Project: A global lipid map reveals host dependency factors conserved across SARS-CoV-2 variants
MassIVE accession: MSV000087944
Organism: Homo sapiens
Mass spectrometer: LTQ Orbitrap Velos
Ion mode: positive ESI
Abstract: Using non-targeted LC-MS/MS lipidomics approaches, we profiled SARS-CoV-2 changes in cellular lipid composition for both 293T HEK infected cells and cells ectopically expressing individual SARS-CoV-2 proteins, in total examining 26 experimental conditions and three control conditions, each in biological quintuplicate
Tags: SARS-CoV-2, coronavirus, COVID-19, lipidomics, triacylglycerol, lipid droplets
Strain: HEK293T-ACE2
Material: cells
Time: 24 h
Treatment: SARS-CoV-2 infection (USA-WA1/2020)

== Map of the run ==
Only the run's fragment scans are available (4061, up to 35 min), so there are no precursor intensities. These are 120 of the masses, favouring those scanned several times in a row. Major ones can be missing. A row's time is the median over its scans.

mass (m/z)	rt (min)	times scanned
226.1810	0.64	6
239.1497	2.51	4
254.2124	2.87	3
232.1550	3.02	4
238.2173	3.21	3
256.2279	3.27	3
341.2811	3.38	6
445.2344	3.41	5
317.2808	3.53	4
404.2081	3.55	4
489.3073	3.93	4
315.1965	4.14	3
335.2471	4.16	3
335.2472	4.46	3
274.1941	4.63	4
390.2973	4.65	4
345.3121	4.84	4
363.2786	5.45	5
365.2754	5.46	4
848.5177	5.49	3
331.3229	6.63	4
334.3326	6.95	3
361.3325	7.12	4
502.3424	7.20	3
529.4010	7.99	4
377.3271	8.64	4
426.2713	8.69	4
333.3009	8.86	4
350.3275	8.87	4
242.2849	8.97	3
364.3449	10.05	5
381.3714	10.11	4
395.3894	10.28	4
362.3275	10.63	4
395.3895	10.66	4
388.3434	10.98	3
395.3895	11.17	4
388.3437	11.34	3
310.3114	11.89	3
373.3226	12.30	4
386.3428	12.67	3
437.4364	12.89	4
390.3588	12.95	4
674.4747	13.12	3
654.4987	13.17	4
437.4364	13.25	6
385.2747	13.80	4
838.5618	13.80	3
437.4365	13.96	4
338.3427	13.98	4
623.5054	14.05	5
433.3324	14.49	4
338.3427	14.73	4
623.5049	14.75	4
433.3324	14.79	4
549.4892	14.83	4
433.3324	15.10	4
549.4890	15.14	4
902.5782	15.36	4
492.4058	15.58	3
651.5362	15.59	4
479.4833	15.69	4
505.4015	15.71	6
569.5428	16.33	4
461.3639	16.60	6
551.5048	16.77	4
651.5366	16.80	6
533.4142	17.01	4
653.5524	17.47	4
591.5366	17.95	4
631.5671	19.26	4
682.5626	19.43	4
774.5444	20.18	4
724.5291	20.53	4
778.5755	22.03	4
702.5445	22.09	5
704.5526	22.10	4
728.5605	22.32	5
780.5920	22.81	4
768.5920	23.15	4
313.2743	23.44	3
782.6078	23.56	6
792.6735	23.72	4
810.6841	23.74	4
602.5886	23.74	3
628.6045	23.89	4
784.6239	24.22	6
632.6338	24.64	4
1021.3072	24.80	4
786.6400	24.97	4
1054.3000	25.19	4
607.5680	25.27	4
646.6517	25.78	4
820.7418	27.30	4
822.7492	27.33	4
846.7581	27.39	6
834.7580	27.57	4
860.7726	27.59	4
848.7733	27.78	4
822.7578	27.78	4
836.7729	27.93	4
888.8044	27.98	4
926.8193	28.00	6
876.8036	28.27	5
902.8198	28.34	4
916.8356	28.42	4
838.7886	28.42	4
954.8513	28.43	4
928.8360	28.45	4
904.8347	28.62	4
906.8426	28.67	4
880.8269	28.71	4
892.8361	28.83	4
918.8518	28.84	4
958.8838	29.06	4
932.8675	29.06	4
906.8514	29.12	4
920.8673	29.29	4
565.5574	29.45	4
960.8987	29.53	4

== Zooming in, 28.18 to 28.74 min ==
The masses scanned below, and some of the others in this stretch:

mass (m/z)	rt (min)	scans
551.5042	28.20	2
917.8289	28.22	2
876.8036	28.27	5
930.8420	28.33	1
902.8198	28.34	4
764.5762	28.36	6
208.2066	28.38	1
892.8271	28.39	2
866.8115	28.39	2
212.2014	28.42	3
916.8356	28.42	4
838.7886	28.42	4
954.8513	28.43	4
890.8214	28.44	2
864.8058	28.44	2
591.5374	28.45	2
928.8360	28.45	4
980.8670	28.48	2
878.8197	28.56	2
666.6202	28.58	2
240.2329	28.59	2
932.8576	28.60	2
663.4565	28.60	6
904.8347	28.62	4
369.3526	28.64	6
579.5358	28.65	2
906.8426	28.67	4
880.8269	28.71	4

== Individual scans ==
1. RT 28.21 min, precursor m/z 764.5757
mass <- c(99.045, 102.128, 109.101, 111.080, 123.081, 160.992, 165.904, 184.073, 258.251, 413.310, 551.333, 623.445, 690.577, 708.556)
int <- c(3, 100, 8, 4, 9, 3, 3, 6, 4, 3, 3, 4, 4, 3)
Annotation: By mass alone: 123.081 C8H11O+, 109.101 C8H13+, 102.128 C6H16N+. Formula: undetermined. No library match.

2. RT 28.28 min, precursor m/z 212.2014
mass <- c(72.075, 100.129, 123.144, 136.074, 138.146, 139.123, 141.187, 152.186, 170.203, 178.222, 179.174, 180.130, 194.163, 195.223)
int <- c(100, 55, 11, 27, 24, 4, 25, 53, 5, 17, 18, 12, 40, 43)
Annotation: Best ion formula, uncertain: C13H26NO+. Much of the strong signal is not assigned to this ion.

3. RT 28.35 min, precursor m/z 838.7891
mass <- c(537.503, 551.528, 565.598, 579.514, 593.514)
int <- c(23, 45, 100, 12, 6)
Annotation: The ion is C52H104NO6+.

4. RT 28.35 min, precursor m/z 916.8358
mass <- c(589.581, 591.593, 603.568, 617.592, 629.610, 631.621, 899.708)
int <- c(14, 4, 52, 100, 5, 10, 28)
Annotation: Best ion formula, uncertain: C58H110NO6+.
Peak assignments: 629.610 C39H81O5+; 617.592 C41H77O3+

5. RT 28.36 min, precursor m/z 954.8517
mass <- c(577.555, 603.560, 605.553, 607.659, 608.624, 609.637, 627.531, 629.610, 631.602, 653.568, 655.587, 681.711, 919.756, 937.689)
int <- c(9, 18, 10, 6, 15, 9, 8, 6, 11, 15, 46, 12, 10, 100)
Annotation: Best ion formula, uncertain: C61H112NO6+.

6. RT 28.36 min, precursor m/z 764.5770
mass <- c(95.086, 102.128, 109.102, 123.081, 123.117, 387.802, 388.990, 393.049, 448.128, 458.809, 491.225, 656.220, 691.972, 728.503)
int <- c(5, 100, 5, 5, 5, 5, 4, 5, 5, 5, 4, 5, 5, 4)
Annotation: By mass alone: 123.117 C9H15+, 102.128 C6H16N+. Formula: undetermined. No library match.

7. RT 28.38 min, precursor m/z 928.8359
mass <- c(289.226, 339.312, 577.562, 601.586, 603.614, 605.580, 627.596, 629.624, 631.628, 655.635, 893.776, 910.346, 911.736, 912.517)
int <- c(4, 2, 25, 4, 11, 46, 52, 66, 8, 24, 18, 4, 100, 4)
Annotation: Best ion formula, uncertain: C59H110NO6+.

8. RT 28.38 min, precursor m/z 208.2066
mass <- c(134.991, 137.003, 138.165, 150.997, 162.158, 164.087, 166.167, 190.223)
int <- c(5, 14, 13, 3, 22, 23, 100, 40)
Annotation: Best ion formula, uncertain: C14H26N+. Much of the strong signal is not assigned to this ion.

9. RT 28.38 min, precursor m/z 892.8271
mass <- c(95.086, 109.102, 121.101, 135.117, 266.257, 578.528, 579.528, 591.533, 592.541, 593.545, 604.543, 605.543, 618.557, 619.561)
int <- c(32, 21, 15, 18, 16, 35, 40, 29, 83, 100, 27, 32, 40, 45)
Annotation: Best ion formula, uncertain: C56H108NO6+. The selected precursor is its M+2 isotope peak.

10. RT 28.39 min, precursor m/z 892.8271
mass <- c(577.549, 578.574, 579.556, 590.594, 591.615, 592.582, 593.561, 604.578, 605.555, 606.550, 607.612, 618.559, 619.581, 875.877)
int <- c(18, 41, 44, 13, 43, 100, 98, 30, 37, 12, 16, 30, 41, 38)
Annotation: Best ion formula, uncertain: C56H108NO6+. The selected precursor is its M+2 isotope peak.

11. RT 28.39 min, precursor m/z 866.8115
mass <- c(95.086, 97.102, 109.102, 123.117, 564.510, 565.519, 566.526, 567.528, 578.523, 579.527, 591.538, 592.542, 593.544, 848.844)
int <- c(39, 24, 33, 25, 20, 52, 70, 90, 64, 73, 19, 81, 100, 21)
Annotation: Best ion formula, uncertain: C54H106NO6+. The selected precursor is its M+2 isotope peak.

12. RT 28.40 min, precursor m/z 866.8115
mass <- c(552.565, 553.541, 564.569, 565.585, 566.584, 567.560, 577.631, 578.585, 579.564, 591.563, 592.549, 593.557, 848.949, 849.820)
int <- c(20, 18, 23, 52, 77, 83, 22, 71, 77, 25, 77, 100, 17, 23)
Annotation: Best ion formula, uncertain: C54H106NO6+. The selected precursor is its M+2 isotope peak.

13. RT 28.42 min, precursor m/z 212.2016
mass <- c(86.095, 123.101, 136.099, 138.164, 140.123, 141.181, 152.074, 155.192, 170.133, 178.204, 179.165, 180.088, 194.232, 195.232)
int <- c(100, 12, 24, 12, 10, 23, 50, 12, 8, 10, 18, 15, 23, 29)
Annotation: Best ion formula, uncertain: C13H26NO+. Much of the strong signal is not assigned to this ion.

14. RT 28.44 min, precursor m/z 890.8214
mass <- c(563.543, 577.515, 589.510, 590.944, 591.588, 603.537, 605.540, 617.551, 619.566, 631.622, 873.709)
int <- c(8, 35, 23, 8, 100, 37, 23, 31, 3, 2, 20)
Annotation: The ion is C56H108NO6+.

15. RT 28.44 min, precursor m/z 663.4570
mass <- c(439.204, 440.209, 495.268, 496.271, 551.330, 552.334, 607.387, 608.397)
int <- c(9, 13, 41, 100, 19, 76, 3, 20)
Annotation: Likely Tris(2,4-di-tert-butylphenyl)phosphate, CC(C)(C)c1ccc(OP(=O)(Oc2ccc(C(C)(C)C)cc2C(C)(C)C)Oc2ccc(C(C)(C)C)cc2C(C)(C)C)c(C(C)(C)C)c1 (C42H63O4P, [M+H]+).

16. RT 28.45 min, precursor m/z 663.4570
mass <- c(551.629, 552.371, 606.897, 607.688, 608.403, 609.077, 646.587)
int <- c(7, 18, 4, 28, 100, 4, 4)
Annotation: [M+H]+ of C42H63O4P; best candidate, uncertain: Tris(2,4-di-tert-butylphenyl)phosphate, CC(C)(C)c1ccc(OP(=O)(Oc2ccc(C(C)(C)C)cc2C(C)(C)C)Oc2ccc(C(C)(C)C)cc2C(C)(C)C)c(C(C)(C)C)c1. A better scan would help confirm this.
Peak assignments: 608.403 C38H57O4P+•
Possible structures for C42H63O4P [M+H]+ (probability): Tris(2,4-di-tert-butylphenyl)phosphate, CC(C)(C)c1ccc(OP(=O)(Oc2ccc(C(C)(C)C)cc2C(C)(C)C)Oc2ccc(C(C)(C)C)cc2C(C)(C)C)c(C(C)(C)C)c1: 61%; something else: 39%

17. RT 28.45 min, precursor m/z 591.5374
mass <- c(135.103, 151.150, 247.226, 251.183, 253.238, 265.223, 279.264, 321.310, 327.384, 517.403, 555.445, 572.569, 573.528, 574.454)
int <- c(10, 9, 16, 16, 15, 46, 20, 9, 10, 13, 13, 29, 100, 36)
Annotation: Best ion formula, uncertain: C38H71O4+. Much of the strong signal is not assigned to this ion.

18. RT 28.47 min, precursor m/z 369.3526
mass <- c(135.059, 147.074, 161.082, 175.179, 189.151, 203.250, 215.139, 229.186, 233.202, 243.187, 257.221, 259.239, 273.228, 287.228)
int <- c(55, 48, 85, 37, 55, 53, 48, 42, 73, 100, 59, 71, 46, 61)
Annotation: The ion is C27H45+. A better scan would help confirm this. Much of the strong signal is not assigned to this ion.

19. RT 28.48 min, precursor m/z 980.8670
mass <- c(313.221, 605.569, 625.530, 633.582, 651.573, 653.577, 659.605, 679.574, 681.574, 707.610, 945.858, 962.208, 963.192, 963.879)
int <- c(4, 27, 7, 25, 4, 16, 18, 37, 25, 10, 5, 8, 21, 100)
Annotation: Best ion formula, uncertain: C63H114NO6+.

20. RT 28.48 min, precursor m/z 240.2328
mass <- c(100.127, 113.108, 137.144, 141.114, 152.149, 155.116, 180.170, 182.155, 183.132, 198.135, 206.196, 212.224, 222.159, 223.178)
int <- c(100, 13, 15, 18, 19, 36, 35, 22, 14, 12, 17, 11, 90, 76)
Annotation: Best ion formula, uncertain: C15H30NO+. This ion alone may not settle the call. Much of the strong signal is not assigned to this ion.

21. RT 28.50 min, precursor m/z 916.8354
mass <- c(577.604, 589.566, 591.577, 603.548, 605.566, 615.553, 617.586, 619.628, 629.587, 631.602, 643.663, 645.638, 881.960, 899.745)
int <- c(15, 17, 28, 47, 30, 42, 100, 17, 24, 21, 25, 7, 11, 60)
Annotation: Best ion formula, uncertain: C58H110NO6+.

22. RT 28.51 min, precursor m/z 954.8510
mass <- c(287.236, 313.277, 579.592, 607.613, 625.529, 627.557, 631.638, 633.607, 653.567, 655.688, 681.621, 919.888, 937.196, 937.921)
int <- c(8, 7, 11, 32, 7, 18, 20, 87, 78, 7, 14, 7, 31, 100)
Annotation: The ion is C61H112NO6+.

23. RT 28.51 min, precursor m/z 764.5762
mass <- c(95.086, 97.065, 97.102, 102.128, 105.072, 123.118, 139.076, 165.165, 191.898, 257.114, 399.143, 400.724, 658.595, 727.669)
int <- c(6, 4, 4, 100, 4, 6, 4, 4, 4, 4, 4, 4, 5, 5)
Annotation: By mass alone: 123.118 C9H15+, 102.128 C6H16N+, 95.086 C7H11+. Formula: undetermined. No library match.

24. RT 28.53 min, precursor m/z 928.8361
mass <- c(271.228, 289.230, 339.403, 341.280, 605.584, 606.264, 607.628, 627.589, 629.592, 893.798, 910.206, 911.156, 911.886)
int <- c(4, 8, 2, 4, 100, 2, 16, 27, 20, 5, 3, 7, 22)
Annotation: Best ion formula, uncertain: C59H110NO6+.

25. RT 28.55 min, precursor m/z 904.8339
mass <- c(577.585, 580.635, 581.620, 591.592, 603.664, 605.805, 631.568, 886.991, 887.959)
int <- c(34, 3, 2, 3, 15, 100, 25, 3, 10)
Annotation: Best ion formula, uncertain: C57H110NO6+. Much of the strong signal is not assigned to this ion.

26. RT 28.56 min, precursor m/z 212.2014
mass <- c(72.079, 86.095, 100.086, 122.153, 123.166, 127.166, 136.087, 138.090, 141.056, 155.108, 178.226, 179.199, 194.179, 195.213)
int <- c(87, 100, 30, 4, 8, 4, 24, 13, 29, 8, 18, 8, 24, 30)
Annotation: Best ion formula, uncertain: C13H26NO+. Much of the strong signal is not assigned to this ion.

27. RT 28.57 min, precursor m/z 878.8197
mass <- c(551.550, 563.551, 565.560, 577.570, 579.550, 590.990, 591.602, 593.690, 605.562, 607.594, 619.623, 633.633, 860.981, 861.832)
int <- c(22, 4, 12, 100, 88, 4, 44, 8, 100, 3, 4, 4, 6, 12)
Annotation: The ion is C55H108NO6+.

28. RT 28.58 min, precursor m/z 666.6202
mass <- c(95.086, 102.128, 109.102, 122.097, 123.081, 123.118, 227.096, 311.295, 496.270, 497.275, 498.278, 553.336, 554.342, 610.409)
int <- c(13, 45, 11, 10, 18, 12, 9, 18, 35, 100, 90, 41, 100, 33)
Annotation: Best ion formula, uncertain: C45H80NO2+. A better scan would help confirm this.

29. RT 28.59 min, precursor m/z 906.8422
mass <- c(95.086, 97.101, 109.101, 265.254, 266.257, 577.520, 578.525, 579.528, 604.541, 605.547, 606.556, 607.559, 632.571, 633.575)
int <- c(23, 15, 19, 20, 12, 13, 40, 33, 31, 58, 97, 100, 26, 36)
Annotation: The ion is C57H110NO6+. The selected precursor is its M+2 isotope peak.

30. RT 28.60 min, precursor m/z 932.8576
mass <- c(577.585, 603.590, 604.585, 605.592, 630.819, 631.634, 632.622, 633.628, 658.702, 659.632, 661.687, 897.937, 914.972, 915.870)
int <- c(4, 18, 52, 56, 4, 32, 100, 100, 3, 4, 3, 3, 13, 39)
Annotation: The ion is C59H112NO6+. The selected precursor is its M+2 isotope peak.

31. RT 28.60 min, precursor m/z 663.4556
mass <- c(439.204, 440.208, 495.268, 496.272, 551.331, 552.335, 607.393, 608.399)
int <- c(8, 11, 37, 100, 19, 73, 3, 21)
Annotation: Likely Tris(2,4-di-tert-butylphenyl)phosphate, CC(C)(C)c1ccc(OP(=O)(Oc2ccc(C(C)(C)C)cc2C(C)(C)C)Oc2ccc(C(C)(C)C)cc2C(C)(C)C)c(C(C)(C)C)c1 (C42H63O4P, [M+H]+).

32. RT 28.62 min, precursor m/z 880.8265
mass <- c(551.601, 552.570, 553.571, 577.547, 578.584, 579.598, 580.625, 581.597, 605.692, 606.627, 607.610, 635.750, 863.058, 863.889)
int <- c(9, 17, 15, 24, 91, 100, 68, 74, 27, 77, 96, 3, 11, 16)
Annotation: Best ion formula, uncertain: C55H108NO6+. The selected precursor is its M+2 isotope peak.

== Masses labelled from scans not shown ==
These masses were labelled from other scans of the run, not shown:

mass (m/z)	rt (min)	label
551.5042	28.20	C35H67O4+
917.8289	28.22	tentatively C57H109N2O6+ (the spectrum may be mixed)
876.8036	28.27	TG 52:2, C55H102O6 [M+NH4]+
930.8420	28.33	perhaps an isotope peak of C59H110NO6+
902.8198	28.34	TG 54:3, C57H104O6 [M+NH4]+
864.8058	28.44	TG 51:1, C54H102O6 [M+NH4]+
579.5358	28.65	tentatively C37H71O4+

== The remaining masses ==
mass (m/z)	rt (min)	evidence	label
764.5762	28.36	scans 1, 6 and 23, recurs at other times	unlabelled (perhaps background, or a peak's tail)
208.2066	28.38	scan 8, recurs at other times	tentatively C14H26N+ (the spectrum may be mixed) (perhaps background, or a peak's tail)
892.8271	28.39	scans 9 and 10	perhaps an isotope peak of C56H108NO6+
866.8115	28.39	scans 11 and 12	perhaps an isotope peak of C54H106NO6+
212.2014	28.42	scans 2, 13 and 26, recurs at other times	tentatively C13H26NO+ (the spectrum may be mixed) (perhaps background, or a peak's tail)
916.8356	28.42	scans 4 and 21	tentatively C58H110NO6+
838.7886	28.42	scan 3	probably C52H104NO6+
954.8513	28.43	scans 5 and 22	tentatively C61H112NO6+
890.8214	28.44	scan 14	probably C56H108NO6+
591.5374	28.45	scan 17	tentatively C38H71O4+ (the spectrum may be mixed)
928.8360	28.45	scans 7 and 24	tentatively C59H110NO6+
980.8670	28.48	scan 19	tentatively C63H114NO6+
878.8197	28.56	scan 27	probably C55H108NO6+
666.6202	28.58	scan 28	tentatively C45H80NO2+
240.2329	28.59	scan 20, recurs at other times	tentatively C15H30NO+ (the spectrum may be mixed) (perhaps background, or a peak's tail)
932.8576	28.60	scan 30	perhaps an isotope peak of C59H112NO6+
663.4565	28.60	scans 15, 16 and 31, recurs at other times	likely Tris(2,4-di-tert-butylphenyl)phosphate, C42H63O4P [M+H]+, usually a lab contaminant (perhaps background, or a peak's tail)
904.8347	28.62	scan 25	tentatively C57H110NO6+ (the spectrum may be mixed)
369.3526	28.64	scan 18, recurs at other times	probably C27H45+ (the spectrum may be mixed) (perhaps background, or a peak's tail)
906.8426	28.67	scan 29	perhaps an isotope peak of C57H110NO6+
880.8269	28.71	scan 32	perhaps an isotope peak of C55H108NO6+